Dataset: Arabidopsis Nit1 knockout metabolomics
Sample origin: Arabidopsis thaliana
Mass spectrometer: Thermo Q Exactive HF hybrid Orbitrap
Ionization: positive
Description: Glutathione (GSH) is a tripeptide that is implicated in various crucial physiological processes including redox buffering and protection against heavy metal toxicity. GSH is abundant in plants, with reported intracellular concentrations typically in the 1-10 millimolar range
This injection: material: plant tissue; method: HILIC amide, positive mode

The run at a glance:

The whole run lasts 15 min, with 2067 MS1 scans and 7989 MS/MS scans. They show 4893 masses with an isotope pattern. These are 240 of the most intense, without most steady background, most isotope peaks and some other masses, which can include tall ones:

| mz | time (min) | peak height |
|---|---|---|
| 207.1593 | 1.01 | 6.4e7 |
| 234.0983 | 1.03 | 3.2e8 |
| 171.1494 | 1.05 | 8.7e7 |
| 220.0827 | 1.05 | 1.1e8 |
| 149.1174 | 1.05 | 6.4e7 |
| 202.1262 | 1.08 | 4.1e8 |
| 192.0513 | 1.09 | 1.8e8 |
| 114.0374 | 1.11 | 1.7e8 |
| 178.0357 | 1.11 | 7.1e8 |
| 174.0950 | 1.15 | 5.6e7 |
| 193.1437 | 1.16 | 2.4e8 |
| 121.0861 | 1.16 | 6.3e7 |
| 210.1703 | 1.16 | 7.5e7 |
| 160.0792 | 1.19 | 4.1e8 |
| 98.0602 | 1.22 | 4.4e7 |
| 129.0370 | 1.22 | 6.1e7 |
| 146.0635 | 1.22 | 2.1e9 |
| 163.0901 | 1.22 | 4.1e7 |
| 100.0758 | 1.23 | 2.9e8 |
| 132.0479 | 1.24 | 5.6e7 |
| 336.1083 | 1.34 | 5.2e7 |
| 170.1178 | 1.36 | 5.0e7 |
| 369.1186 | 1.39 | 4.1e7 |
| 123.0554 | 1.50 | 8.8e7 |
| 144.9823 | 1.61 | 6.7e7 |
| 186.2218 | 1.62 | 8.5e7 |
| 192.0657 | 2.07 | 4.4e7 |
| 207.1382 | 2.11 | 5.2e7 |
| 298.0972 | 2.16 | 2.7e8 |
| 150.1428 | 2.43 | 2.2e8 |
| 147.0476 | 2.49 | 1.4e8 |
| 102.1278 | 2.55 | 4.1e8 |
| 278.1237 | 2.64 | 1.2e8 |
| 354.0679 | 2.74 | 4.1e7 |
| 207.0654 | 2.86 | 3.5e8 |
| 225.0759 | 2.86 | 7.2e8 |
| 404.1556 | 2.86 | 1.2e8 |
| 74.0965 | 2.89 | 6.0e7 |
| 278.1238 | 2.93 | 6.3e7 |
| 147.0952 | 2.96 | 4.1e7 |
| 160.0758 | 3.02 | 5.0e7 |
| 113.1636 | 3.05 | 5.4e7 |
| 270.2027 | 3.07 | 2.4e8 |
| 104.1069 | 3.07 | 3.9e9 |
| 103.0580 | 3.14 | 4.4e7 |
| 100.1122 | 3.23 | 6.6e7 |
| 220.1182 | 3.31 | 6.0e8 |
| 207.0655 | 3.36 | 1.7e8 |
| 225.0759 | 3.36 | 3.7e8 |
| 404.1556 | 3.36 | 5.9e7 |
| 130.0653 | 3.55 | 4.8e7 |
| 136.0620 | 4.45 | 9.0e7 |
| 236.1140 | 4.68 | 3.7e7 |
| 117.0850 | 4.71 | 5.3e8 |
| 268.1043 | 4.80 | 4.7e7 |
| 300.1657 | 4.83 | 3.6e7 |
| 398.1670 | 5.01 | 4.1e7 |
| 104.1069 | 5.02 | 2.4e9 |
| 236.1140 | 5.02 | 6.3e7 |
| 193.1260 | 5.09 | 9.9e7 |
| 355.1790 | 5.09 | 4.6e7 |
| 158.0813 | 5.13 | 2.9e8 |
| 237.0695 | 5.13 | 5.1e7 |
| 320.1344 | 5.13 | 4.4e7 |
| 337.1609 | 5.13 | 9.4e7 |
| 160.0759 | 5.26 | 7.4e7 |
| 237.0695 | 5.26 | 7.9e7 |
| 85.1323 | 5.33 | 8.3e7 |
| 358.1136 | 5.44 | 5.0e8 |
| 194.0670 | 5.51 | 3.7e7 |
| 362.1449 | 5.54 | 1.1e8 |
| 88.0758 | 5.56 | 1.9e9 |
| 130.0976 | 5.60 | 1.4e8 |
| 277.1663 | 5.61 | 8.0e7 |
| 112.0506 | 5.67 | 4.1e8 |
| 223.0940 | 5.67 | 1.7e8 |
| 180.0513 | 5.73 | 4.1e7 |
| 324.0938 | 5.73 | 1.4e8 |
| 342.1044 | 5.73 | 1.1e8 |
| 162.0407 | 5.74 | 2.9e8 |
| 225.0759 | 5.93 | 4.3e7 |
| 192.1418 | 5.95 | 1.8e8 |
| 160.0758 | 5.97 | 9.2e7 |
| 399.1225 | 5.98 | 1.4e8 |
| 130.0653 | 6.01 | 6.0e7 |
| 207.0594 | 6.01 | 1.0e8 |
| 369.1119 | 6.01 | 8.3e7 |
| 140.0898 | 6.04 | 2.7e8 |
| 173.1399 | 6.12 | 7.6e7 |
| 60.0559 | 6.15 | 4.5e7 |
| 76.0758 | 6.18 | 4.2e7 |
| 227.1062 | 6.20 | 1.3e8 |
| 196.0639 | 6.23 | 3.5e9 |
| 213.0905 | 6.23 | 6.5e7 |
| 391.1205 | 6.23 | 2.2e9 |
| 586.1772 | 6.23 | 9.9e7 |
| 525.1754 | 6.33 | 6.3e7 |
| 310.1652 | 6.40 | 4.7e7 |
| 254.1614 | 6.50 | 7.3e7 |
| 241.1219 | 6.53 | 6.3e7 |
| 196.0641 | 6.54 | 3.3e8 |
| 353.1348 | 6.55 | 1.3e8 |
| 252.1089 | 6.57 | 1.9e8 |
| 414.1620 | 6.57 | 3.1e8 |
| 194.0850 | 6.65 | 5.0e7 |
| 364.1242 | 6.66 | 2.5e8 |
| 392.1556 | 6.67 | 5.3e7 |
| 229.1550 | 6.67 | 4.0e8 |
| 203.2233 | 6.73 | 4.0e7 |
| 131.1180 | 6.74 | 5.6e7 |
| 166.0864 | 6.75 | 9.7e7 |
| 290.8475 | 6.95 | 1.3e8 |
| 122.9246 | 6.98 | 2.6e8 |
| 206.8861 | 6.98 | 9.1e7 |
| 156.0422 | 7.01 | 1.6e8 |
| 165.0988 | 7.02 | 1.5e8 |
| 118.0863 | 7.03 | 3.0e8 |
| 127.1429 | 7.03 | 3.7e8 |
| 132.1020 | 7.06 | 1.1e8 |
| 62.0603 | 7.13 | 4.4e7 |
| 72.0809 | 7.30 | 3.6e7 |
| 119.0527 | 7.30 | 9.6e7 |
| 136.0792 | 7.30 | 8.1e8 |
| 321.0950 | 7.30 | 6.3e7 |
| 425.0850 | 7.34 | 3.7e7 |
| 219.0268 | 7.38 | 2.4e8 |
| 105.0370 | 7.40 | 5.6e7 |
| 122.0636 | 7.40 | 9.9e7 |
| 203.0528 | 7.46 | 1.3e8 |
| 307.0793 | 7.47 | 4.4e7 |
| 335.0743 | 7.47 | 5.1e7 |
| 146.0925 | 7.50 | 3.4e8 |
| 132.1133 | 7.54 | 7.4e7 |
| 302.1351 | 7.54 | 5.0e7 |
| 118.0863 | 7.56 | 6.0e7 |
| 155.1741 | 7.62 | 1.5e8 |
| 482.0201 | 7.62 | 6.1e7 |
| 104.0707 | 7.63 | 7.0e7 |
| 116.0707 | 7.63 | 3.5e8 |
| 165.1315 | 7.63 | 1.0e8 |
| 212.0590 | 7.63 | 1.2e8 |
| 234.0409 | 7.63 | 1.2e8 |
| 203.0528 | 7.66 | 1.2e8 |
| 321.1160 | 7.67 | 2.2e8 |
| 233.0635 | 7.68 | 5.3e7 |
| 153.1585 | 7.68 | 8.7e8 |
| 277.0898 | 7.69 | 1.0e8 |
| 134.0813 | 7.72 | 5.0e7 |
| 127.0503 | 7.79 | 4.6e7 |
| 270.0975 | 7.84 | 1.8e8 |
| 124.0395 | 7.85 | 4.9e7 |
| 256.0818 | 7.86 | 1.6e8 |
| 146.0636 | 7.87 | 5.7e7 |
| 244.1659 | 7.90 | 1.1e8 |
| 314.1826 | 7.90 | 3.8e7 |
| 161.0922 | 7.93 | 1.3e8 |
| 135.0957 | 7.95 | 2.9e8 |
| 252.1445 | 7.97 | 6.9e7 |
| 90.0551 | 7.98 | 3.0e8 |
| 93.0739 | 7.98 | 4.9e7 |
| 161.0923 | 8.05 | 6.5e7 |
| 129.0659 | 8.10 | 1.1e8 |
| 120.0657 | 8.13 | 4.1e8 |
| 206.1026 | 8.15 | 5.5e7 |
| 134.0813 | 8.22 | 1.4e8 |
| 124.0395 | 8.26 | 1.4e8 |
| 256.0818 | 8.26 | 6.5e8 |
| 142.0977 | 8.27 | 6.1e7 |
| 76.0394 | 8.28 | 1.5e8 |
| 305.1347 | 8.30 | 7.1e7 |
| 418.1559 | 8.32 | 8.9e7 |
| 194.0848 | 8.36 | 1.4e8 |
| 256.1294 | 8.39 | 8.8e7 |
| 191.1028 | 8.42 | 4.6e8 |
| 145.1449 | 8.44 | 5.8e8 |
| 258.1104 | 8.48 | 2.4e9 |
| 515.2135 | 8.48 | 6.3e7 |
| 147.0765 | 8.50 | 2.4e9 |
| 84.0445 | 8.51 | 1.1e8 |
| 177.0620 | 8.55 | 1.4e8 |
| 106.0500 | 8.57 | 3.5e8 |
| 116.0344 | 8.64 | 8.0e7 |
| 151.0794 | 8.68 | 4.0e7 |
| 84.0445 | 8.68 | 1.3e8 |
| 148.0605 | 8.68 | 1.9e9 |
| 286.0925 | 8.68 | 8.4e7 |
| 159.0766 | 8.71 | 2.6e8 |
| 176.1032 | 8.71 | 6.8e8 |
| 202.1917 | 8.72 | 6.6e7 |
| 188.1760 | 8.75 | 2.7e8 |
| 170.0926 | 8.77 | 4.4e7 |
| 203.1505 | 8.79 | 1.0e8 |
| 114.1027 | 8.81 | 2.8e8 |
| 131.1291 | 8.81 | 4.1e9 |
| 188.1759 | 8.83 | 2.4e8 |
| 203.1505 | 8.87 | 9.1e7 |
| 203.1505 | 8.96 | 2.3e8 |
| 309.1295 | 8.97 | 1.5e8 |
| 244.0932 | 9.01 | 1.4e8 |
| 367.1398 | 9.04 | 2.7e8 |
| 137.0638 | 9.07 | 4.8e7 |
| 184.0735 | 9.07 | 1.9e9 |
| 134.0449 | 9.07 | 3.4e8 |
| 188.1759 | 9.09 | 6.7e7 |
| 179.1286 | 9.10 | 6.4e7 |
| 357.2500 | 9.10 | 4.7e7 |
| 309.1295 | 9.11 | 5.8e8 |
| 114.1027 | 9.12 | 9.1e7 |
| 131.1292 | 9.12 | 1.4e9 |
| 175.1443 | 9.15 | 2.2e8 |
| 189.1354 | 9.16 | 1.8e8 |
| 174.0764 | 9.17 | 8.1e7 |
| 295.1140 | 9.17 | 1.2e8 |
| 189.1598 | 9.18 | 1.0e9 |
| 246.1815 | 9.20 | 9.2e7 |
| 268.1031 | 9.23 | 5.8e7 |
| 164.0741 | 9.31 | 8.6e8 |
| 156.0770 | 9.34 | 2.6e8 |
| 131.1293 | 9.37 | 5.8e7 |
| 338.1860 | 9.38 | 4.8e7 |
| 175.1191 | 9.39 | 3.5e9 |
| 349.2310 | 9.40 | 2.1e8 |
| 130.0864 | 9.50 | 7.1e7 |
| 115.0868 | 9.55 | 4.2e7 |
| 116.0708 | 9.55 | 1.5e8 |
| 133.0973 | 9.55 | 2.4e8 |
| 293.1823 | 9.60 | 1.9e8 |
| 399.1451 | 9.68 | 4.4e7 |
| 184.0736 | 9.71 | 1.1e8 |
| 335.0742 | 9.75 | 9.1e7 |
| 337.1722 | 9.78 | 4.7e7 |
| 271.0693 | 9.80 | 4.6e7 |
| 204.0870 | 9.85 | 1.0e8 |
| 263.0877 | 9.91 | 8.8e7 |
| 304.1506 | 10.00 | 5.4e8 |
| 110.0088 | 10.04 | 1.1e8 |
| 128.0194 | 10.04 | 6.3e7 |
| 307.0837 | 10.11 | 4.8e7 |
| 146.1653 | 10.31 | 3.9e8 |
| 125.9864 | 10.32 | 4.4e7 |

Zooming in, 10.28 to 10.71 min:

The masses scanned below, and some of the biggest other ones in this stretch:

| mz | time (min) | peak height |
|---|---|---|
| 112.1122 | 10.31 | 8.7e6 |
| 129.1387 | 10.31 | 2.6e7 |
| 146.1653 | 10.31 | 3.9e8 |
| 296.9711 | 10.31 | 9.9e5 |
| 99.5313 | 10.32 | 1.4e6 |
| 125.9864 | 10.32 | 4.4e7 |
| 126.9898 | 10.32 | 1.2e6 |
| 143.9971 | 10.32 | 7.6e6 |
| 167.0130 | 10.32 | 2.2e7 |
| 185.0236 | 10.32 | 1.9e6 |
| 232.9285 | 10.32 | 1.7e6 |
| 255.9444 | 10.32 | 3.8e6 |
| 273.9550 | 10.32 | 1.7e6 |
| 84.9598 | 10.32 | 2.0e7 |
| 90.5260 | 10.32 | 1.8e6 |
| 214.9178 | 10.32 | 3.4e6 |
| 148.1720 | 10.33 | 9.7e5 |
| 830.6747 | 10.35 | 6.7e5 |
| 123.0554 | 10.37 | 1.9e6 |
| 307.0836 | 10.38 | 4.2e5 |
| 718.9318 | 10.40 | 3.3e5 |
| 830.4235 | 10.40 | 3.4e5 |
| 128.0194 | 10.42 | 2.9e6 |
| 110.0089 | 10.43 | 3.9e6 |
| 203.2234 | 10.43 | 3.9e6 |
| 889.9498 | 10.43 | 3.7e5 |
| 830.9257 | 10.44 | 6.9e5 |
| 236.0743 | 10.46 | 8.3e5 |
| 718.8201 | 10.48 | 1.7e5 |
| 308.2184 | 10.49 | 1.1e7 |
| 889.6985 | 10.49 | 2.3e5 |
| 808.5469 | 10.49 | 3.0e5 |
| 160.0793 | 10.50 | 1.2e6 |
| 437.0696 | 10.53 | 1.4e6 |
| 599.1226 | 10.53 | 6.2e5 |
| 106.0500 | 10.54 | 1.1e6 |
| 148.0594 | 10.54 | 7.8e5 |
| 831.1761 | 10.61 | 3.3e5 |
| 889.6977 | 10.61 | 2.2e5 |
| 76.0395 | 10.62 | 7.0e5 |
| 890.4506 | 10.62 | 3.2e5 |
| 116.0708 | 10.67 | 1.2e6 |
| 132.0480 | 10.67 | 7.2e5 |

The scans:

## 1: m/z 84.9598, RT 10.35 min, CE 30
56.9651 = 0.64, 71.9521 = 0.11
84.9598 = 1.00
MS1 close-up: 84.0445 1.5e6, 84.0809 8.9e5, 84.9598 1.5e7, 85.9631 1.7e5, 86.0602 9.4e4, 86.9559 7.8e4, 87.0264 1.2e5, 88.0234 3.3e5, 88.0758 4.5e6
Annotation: Reads as inorganic or metal-containing ion. Confidence 0.80.

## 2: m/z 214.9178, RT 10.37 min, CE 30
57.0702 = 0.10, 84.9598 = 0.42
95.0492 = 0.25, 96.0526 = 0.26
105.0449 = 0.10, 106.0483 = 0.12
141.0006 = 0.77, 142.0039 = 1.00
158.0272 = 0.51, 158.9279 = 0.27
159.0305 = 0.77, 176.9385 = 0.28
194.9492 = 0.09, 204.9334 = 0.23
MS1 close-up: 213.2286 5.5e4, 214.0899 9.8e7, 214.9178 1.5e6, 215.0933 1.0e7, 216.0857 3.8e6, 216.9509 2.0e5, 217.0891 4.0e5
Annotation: Reads as inorganic or metal-containing ion. A better scan would help confirm this. Confidence 0.78. The spectrum may be mixed.

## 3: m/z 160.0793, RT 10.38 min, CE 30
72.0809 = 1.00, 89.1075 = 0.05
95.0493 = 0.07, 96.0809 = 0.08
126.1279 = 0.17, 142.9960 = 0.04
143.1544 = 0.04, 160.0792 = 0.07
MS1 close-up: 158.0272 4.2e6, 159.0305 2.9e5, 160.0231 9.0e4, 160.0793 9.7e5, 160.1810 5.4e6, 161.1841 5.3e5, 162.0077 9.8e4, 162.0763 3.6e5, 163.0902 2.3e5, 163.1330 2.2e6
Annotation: [M+H]+ of C7H13NOS, probably 6-methylsulfinylhexanenitrile, C[S+]([O-])CCCCCC#N. Confidence 0.72. The spectrum may be mixed.
Assigned peaks: 72.0809 C4H10N+ (C3H4OS lost) | 95.0493 C6H7O+ | 96.0809 C6H10N+ (*CCCCCC#N) | 160.0792 C7H14NOS+ precursor
Possible structures for C7H13NOS [M+H]+ (probability): 0.72 6-methylsulfinylhexanenitrile, C[S+]([O-])CCCCCC#N | 0.28 other

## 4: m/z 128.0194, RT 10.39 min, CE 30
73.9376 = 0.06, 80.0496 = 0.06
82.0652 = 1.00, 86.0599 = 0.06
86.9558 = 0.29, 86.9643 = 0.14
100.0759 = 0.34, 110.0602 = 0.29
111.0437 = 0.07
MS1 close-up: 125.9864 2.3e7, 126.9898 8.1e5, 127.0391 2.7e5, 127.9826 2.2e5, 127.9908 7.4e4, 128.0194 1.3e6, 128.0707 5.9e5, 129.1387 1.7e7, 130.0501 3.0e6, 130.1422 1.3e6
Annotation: Reads as inorganic or metal-containing ion. A better scan would help confirm this. Confidence 0.78.

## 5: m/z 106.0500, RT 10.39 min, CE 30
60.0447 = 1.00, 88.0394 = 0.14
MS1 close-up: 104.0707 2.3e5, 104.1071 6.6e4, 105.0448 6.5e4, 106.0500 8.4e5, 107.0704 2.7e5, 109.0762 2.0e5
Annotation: [M+H]+ of C3H7NO3; best candidate, uncertain: SERINE, NC(CO)C(=O)O. Confidence 0.62. Class: Carboxylic acids and derivatives.
Assigned peaks: 60.0447 C2H6NO+ (CH2O2 lost) | 88.0394 C3H6NO2+ (H2O lost)
Possible structures for C3H7NO3 [M+H]+ (probability): 0.62 SERINE, NC(CO)C(=O)O | 0.38 other

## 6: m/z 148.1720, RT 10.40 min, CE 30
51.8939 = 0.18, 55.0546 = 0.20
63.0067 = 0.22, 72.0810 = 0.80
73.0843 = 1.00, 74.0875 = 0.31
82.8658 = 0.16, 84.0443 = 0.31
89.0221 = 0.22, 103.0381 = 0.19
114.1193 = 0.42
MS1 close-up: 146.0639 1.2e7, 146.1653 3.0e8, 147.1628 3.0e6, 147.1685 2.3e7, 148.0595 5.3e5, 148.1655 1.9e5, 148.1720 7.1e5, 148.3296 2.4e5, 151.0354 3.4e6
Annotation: Tentative composition C7H20N3+. What was isolated is the M+2 isotope of that ion. The spectrum may be mixed.

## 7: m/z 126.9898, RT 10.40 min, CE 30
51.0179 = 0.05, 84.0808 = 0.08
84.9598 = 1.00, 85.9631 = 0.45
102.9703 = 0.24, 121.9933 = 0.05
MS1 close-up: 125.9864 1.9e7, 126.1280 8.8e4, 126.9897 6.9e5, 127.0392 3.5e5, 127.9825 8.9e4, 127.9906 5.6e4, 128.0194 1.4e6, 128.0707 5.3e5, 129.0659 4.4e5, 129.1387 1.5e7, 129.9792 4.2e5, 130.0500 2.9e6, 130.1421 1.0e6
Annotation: Reads as inorganic or metal-containing ion. Confidence 0.80.

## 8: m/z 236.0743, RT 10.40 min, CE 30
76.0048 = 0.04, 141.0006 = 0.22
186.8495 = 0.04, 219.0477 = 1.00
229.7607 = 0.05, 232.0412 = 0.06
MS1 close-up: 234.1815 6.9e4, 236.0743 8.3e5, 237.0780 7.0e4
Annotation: Ion formula C12H14NO2S+; adduct and structure open. A better scan would help confirm this. Confidence 0.98.
Assigned peaks: 141.0006 C6H5O2S+ (C6H9N lost) | 219.0477 C12H11O2S+ (NH3 lost)

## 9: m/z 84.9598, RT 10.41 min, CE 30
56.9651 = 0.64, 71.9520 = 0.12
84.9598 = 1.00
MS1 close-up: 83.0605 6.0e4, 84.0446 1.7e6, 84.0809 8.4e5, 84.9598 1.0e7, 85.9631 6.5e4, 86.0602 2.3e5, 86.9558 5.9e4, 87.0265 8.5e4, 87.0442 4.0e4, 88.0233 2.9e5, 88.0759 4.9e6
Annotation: Reads as inorganic or metal-containing ion. Confidence 0.80.

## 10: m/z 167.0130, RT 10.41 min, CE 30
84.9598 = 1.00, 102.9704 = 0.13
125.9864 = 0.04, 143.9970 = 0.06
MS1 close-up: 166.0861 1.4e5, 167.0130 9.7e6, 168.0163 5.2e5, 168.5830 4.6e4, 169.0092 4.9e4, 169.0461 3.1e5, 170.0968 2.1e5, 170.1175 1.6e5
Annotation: Reads as inorganic or metal-containing ion. Confidence 0.80.

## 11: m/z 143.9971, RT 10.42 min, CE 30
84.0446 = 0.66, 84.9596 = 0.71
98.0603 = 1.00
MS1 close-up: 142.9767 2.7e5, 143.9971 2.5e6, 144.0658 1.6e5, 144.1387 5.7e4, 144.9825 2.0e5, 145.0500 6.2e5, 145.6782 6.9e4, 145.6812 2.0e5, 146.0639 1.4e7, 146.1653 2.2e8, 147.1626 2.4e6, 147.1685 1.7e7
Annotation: Reads as inorganic or metal-containing ion. A better scan would help confirm this. Confidence 0.78.

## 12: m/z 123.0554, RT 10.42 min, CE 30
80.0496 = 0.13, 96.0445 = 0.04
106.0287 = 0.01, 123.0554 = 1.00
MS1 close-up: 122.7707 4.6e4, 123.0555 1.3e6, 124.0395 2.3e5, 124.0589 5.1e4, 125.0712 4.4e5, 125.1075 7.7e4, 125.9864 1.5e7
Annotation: [M+H]+ of C6H6N2O, probably Nicotinamide, NC(=O)c1cccnc1. Confidence 0.77. Class: Pyridines and derivatives.
Assigned peaks: 80.0496 C5H6N+ (HNCO lost) | 96.0445 C5H6NO+ (HCN lost) | 106.0287 C6H4NO+ (NH3 lost) | 123.0554 C6H7N2O+ precursor
Possible structures for C6H6N2O [M+H]+ (probability): 0.77 Nicotinamide, NC(=O)c1cccnc1 | 0.23 other

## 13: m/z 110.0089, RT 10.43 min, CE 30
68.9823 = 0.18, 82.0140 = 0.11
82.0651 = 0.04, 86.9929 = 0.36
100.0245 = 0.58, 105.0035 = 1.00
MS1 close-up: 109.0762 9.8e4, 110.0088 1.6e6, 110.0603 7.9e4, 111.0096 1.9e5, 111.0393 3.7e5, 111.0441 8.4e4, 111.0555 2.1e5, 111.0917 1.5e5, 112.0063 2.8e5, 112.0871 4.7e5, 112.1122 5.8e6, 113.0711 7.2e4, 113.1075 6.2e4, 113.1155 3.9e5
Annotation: Reads as magnesium adduct ion (MgC3H4NO2+). Confidence 0.96.

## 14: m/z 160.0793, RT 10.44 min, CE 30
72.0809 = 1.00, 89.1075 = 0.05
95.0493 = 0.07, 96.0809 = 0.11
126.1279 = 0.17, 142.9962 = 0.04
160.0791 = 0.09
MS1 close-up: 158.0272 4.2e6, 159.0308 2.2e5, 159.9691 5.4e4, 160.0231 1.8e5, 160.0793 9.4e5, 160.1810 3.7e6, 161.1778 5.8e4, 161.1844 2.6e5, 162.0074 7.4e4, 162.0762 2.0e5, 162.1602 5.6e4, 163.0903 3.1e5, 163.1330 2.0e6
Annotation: [M+H]+ of C7H13NOS, probably 6-methylsulfinylhexanenitrile, C[S+]([O-])CCCCCC#N. Confidence 0.72. The spectrum may be mixed.
Assigned peaks: 72.0809 C4H10N+ (C3H4OS lost) | 95.0493 C6H7O+ | 96.0809 C6H10N+ (*CCCCCC#N) | 160.0791 C7H14NOS+ precursor
Possible structures for C7H13NOS [M+H]+ (probability): 0.72 6-methylsulfinylhexanenitrile, C[S+]([O-])CCCCCC#N | 0.28 other

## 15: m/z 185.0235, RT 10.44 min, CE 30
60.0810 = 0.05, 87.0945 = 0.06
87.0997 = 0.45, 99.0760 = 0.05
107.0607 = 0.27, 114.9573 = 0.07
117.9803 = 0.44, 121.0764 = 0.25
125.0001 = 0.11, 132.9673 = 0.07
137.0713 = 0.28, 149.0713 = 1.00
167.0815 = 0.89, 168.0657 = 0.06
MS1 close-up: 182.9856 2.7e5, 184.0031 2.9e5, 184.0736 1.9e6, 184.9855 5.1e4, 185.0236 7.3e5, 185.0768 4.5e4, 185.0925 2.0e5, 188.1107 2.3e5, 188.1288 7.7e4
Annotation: Reads as inorganic or metal-containing ion. A better scan would help confirm this. Confidence 0.78.

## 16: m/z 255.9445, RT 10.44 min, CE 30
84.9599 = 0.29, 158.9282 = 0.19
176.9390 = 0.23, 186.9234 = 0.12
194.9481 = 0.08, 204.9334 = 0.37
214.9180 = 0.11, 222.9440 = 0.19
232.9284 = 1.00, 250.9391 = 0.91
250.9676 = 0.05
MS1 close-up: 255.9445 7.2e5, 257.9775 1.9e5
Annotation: Reads as inorganic or metal-containing ion. Confidence 0.80.

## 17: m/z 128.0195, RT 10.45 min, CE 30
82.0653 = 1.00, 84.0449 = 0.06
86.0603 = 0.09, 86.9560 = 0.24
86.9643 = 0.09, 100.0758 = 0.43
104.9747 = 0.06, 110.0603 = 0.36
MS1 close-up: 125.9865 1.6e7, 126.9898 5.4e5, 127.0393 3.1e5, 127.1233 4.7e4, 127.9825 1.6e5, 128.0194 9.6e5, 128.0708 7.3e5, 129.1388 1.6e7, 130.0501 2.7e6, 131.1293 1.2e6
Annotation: Reads as inorganic or metal-containing ion. A better scan would help confirm this. Confidence 0.78.

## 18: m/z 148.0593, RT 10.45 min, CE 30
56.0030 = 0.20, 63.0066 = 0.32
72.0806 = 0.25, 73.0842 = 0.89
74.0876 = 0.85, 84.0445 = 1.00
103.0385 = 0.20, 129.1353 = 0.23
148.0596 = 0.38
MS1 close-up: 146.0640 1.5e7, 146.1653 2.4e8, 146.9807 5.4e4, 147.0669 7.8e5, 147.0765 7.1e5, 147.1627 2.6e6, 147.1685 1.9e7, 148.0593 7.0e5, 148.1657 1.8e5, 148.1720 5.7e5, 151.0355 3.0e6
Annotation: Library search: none. No confident formula. By mass alone: 84.0445 C4H6NO+, 72.0806 C4H10N+. Often a marker: 84.0445 (glutamate or glutamine fragment); isomers are possible. The spectrum may be mixed.

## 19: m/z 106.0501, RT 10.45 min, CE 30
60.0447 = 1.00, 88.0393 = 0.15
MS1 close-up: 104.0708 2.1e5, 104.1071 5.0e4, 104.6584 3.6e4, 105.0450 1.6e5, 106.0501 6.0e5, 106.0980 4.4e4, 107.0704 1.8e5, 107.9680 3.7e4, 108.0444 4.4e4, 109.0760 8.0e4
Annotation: [M+H]+ of C3H7NO3; best candidate, uncertain: SERINE, NC(CO)C(=O)O. Confidence 0.62.
Assigned peaks: 60.0447 C2H6NO+ (CH2O2 lost) | 88.0393 C3H6NO2+ (H2O lost)
Possible structures for C3H7NO3 [M+H]+ (probability): 0.62 SERINE, NC(CO)C(=O)O | 0.38 other

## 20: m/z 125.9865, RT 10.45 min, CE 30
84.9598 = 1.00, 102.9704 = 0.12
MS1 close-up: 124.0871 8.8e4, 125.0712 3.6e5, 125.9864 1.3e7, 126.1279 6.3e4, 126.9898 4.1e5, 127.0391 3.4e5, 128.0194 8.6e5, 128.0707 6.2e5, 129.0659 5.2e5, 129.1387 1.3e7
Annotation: Reads as calcium adduct ion (CaC3H4NO2+). Confidence 0.65.

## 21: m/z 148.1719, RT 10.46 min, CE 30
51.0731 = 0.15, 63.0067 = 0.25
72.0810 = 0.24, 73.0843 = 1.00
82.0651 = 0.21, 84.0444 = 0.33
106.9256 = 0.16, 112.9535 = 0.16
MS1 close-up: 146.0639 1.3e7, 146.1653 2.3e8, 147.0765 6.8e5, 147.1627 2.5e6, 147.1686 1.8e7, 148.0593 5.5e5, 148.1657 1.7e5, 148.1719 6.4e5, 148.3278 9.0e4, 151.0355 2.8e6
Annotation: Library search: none. No confident formula. The spectrum may be mixed.

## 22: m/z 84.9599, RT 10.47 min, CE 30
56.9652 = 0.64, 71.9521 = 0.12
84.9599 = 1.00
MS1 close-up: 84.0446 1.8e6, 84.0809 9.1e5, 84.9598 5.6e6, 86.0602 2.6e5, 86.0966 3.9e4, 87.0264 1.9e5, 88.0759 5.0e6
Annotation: Reads as inorganic or metal-containing ion. Confidence 0.80.

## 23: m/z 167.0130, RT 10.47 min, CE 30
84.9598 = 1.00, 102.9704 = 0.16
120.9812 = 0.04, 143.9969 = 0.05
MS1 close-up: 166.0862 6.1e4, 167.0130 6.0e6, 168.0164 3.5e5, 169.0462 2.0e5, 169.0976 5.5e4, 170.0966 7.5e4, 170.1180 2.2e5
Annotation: Reads as inorganic or metal-containing ion. Confidence 0.80.

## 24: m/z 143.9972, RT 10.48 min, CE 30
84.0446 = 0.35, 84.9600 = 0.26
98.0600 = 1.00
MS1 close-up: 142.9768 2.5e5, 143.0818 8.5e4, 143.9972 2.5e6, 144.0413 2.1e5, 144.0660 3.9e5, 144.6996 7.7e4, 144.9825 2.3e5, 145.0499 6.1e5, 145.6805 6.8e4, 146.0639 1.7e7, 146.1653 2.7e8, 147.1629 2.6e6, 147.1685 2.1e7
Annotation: Reads as inorganic or metal-containing ion. A better scan would help confirm this. Confidence 0.78.

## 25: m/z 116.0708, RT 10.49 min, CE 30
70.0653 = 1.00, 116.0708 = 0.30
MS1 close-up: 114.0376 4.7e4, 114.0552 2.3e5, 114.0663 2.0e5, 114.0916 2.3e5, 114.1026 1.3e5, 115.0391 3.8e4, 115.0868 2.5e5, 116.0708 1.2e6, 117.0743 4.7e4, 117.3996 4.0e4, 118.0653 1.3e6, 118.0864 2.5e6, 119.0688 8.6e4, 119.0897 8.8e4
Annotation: Likely formula C5H9NO2 ([M+H]+, ion C5H10NO2+). A better scan would help confirm this. Confidence 0.73.
Assigned peaks: 70.0653 C4H8N+ (CH2O2 lost) | 116.0708 C5H10NO2+ precursor
Possible structures for C5H9NO2 [M+H]+ (probability): 0.32 Proline, O=C(O)C1CCCN1 | 0.68 other

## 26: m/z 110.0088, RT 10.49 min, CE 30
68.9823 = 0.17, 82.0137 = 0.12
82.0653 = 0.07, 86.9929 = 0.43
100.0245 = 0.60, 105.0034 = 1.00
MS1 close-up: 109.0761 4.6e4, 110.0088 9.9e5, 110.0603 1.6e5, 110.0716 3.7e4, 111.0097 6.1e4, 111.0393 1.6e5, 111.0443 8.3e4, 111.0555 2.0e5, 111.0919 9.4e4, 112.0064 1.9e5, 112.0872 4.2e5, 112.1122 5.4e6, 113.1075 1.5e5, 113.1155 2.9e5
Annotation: Reads as magnesium adduct ion (MgC3H4NO2+). Confidence 0.96.

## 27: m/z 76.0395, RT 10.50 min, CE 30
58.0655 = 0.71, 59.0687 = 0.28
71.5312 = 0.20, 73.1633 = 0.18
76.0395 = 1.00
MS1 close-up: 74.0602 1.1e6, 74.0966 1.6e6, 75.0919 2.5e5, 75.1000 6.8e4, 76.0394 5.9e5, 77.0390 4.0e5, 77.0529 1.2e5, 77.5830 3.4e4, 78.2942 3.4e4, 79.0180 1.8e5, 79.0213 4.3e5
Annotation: Ion formula C2H6NO2+; adduct and structure open. A better scan would help confirm this. Some main peaks are unassigned, so the spectrum may be mixed.

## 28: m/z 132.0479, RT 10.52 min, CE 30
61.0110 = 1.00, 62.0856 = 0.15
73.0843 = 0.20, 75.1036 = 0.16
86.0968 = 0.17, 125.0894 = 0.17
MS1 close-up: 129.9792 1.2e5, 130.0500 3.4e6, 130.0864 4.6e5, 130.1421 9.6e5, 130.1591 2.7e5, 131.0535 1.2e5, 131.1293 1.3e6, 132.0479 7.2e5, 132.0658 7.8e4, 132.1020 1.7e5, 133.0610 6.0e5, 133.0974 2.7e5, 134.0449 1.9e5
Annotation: Ion formula C5H10NOS+; adduct and structure open. A better scan would help confirm this. Confidence 0.98.
Assigned peaks: 61.0110 C2H5S+ (C3H5NO lost)

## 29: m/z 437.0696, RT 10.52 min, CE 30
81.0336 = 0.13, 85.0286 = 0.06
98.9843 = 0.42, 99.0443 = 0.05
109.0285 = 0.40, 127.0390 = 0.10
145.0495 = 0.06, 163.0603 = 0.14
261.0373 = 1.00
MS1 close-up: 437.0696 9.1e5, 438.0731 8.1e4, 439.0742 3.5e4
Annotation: Likely formula C12H21O15P ([M+H]+, ion C12H22O15P+). Confidence 0.99.
Assigned peaks: 81.0336 C5H5O+ | 85.0286 C4H5O2+ | 98.9843 H4O4P+ | 99.0443 C5H7O2+ | 109.0285 C6H5O2+ | 127.0390 C6H7O3+ | 145.0495 C6H9O4+ | 163.0603 C6H11O5+ | 261.0373 C6H14O9P+
Possible structures for C12H21O15P [M+H]+ (probability): 0.06 O=C(O)C1OC(OC2C(O)C(O)C(O)C(OP(=O)(O)O)C2O)C(O)C(O)C1O (in silico) | 0.05 O=C(O)C1OC(OC2C(O)C(O)C(O)C(O)C2OP(=O)(O)O)C(O)C(O)C1O (in silico) | 0.89 other

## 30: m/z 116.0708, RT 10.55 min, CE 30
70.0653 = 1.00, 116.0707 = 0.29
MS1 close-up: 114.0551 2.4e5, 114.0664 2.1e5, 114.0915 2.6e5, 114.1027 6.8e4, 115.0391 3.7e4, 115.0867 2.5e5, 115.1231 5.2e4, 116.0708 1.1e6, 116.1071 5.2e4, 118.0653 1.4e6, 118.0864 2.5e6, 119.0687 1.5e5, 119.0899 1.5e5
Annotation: Likely formula C5H9NO2 ([M+H]+, ion C5H10NO2+). Confidence 0.73. Class: Carboxylic acids and derivatives. A better scan would help confirm this.
Assigned peaks: 70.0653 C4H8N+ (CH2O2 lost) | 116.0707 C5H10NO2+ precursor
Possible structures for C5H9NO2 [M+H]+ (probability): 0.32 Proline, O=C(O)C1CCCN1 | 0.03 Allylglycine, C=CCC(N)C(=O)O | 0.65 other

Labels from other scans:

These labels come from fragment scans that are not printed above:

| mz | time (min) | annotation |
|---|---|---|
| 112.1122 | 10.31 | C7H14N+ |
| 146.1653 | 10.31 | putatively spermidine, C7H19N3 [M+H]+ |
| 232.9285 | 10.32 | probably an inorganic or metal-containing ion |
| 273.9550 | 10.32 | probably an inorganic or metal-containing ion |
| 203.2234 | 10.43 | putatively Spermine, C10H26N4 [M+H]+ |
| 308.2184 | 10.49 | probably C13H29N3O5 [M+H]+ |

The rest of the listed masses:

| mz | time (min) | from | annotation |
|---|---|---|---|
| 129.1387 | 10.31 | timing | probably [M+H-NH3]+ of the molecule that gives 146.1653 (putatively spermidine) |
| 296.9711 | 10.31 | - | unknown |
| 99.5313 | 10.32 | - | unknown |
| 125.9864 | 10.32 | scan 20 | probably a calcium adduct ion |
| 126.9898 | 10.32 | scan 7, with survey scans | probably an isotope peak of 125.9864 |
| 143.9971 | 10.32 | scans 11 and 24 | probably an inorganic or metal-containing ion |
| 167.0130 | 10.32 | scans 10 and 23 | probably an inorganic or metal-containing ion |
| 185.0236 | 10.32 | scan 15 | probably an inorganic or metal-containing ion |
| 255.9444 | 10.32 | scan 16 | probably an inorganic or metal-containing ion |
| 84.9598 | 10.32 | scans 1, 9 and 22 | probably an inorganic or metal-containing ion |
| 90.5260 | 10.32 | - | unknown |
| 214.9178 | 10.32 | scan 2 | probably an inorganic or metal-containing ion |
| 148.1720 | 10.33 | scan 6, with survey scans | probably an isotope peak of 146.1653 |
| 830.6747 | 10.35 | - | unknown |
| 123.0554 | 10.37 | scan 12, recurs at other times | likely Nicotinamide, C6H6N2O [M+H]+ (perhaps background, or a peak's tail) |
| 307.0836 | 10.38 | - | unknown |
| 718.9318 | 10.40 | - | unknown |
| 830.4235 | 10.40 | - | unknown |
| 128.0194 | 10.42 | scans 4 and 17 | probably an inorganic or metal-containing ion |
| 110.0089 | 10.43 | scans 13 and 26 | probably a magnesium adduct ion |
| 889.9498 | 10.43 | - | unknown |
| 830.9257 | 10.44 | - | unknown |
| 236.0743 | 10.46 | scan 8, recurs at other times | probably C12H14NO2S+ (perhaps background, or a peak's tail) |
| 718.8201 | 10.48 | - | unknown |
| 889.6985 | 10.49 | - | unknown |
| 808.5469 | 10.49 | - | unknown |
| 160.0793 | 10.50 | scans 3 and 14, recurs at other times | likely 6-methylsulfinylhexanenitrile, C7H13NOS [M+H]+ (the spectrum may be mixed) (perhaps background, or a peak's tail) |
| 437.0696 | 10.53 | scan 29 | probably C12H21O15P [M+H]+ |
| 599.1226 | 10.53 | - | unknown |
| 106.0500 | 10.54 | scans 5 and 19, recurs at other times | tentatively SERINE, C3H7NO3 [M+H]+ (perhaps background, or a peak's tail) |
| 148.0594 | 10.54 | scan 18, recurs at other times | unknown (perhaps background, or a peak's tail) |
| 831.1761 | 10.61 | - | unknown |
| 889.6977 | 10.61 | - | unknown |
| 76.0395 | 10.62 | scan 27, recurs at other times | probably C2H6NO2+ (the spectrum may be mixed) (perhaps background, or a peak's tail) |
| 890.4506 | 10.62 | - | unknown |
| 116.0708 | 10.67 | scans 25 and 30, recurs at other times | probably C5H9NO2 [M+H]+ (perhaps background, or a peak's tail) |
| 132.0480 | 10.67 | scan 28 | probably C5H10NOS+ |

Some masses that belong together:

- At 10.31 min, 2 masses probably come from one molecule, putatively spermidine (C7H19N3): 146.1653 [M+H]+ and 129.1387 [M+H-NH3]+.